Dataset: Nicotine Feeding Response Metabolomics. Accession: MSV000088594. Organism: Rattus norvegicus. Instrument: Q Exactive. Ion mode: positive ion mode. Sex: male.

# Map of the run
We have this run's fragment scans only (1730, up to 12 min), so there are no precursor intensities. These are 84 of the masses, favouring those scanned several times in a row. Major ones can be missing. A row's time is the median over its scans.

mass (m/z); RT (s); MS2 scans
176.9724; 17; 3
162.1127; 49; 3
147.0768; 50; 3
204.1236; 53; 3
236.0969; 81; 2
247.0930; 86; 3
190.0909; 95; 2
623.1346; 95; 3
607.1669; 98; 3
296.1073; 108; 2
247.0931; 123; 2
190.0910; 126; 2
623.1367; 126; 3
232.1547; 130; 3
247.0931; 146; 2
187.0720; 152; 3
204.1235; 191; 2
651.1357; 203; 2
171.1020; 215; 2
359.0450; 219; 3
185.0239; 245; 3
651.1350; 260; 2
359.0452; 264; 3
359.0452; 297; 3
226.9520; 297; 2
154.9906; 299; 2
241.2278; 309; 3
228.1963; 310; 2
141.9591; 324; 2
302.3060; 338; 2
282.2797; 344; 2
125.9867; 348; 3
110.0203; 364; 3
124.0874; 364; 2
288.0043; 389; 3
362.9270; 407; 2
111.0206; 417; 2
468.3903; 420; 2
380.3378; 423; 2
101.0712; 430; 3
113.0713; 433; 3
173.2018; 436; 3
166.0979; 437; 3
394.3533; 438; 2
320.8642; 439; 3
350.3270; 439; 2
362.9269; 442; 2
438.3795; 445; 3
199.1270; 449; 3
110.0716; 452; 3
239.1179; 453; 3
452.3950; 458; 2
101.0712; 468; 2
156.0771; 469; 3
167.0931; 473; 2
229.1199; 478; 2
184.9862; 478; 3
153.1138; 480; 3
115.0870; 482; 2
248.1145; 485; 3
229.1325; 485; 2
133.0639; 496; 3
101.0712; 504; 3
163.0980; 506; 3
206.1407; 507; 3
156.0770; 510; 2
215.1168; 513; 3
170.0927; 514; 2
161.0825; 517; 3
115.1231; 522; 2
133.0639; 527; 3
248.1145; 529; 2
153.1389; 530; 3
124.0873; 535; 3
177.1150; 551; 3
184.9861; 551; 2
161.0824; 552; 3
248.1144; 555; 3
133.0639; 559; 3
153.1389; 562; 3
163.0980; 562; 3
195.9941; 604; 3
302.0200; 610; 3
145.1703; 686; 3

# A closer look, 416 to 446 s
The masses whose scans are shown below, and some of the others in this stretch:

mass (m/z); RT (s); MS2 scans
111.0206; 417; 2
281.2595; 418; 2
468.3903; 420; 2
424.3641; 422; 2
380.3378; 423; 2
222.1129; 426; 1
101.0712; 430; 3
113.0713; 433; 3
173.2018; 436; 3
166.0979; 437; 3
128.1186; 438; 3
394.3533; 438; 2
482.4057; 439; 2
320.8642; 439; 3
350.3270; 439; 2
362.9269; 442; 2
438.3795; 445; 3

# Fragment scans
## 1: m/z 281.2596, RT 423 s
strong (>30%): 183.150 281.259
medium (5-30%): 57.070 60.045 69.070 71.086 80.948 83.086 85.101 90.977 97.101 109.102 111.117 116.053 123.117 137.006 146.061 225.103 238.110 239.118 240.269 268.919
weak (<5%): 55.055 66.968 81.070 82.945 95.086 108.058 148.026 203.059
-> Composition C17H33N2O+; not identified further. Another ion of the same compound would help confirm this. Estimated probability 0.92.

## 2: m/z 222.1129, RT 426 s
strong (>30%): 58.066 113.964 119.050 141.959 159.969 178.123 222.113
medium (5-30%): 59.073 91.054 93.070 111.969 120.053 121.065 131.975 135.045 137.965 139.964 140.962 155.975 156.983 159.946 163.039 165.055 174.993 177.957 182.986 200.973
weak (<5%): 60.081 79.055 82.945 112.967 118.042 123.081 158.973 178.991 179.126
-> Composition C12H16NO3+; not identified further. Estimated probability 1.00.

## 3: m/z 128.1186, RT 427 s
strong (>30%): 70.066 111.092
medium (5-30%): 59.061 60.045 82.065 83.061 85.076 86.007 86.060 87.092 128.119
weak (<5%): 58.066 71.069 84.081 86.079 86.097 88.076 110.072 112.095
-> Assigned product ions: 111.092 C6H11N2+, 87.092 C4H11N2+, 85.076 C4H9N2+, 83.061 C4H7N2+, 70.066 C4H8N+, 59.061 C2H7N2+. Composition C6H14N3+; not identified further. Estimated probability 1.00.
Possible structures for C6H13N3 [M+H]+ (probability):
  2-(2-methyl-4,5-dihydroimidazol-1-yl)ethanamine, CC1=NCCN1CCN (0.10)
  something else (0.90)

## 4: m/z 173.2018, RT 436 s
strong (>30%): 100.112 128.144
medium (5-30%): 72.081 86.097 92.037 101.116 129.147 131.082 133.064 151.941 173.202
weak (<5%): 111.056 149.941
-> Fragments: 128.144 C8H18N+, 100.112 C6H14N+, 86.097 C5H12N+, 72.081 C4H10N+. Likely formula C10H24N2 ([M+H]+, ion C10H25N2+). Estimated probability 0.96. Class: Organonitrogen compounds.
Possible structures for C10H24N2 [M+H]+ (probability):
  1-N,1-N,3-N-triethylbutane-1,3-diamine, CCNC(C)CCN(CC)CC (0.13)
  something else (0.87)

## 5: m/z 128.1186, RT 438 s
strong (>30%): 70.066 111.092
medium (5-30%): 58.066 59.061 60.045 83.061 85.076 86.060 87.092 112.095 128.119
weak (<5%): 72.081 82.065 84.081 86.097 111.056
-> Composition C6H14N3+; not identified further. Estimated probability 1.00.
Possible structures for C6H13N3 [M+H]+ (probability):
  2-(2-methyl-4,5-dihydroimidazol-1-yl)ethanamine, CC1=NCCN1CCN (0.10)
  something else (0.90)

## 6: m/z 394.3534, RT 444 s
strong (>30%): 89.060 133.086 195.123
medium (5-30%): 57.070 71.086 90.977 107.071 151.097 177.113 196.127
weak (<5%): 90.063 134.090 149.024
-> Likely formula C21H44O5 ([M+NH4]+, ion C21H48NO5+). Estimated probability 0.98. Class: Organooxygen compounds.
Possible structures for C21H44O5 [M+NH4]+ (probability):
  2-[2-[2-(2-tridecoxyethoxy)ethoxy]ethoxy]ethanol, CCCCCCCCCCCCCOCCOCCOCCOCCO (0.13)
  2-[2-[2-(2-tridecan-7-yloxyethoxy)ethoxy]ethoxy]ethanol, CCCCCCC(CCCCCC)OCCOCCOCCOCCO (0.06)
  CCCCCCCCCCCC(C)OCCOCCOCCOCCO (in silico) (0.04)
  something else (0.77)

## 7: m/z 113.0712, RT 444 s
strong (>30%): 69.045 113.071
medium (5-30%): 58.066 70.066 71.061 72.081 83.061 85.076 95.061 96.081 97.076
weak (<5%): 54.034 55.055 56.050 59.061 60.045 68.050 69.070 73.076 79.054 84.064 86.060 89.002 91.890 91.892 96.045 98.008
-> Likely formula C5H8N2O ([M+H]+, ion C5H9N2O+). Estimated probability 0.83.
Possible structures for C5H8N2O [M+H]+ (probability):
  OCCn1ccnc1 (0.18)
  something else (0.82)

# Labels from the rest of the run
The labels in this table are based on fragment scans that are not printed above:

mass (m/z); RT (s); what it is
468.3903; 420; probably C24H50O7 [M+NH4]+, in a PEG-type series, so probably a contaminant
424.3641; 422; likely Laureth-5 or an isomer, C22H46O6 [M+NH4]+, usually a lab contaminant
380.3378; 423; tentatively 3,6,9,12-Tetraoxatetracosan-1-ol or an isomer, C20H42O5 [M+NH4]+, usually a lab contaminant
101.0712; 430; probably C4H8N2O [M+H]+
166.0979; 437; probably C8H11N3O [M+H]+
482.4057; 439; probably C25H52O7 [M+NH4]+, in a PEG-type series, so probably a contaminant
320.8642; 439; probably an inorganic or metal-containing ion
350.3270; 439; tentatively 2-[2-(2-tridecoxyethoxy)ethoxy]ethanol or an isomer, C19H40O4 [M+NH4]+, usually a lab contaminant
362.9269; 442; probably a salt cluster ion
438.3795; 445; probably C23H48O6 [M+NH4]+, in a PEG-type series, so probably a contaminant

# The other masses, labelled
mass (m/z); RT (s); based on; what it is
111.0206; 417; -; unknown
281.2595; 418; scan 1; probably C17H33N2O+
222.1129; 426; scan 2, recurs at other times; C12H16NO3+ (perhaps background, or a peak's tail)
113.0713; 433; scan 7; probably C5H8N2O [M+H]+
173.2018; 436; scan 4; probably C10H24N2 [M+H]+
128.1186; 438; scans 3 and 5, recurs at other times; C6H14N3+ (perhaps background, or a peak's tail)
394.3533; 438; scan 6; probably C21H44O5 [M+NH4]+, in a PEG-type series, so probably a contaminant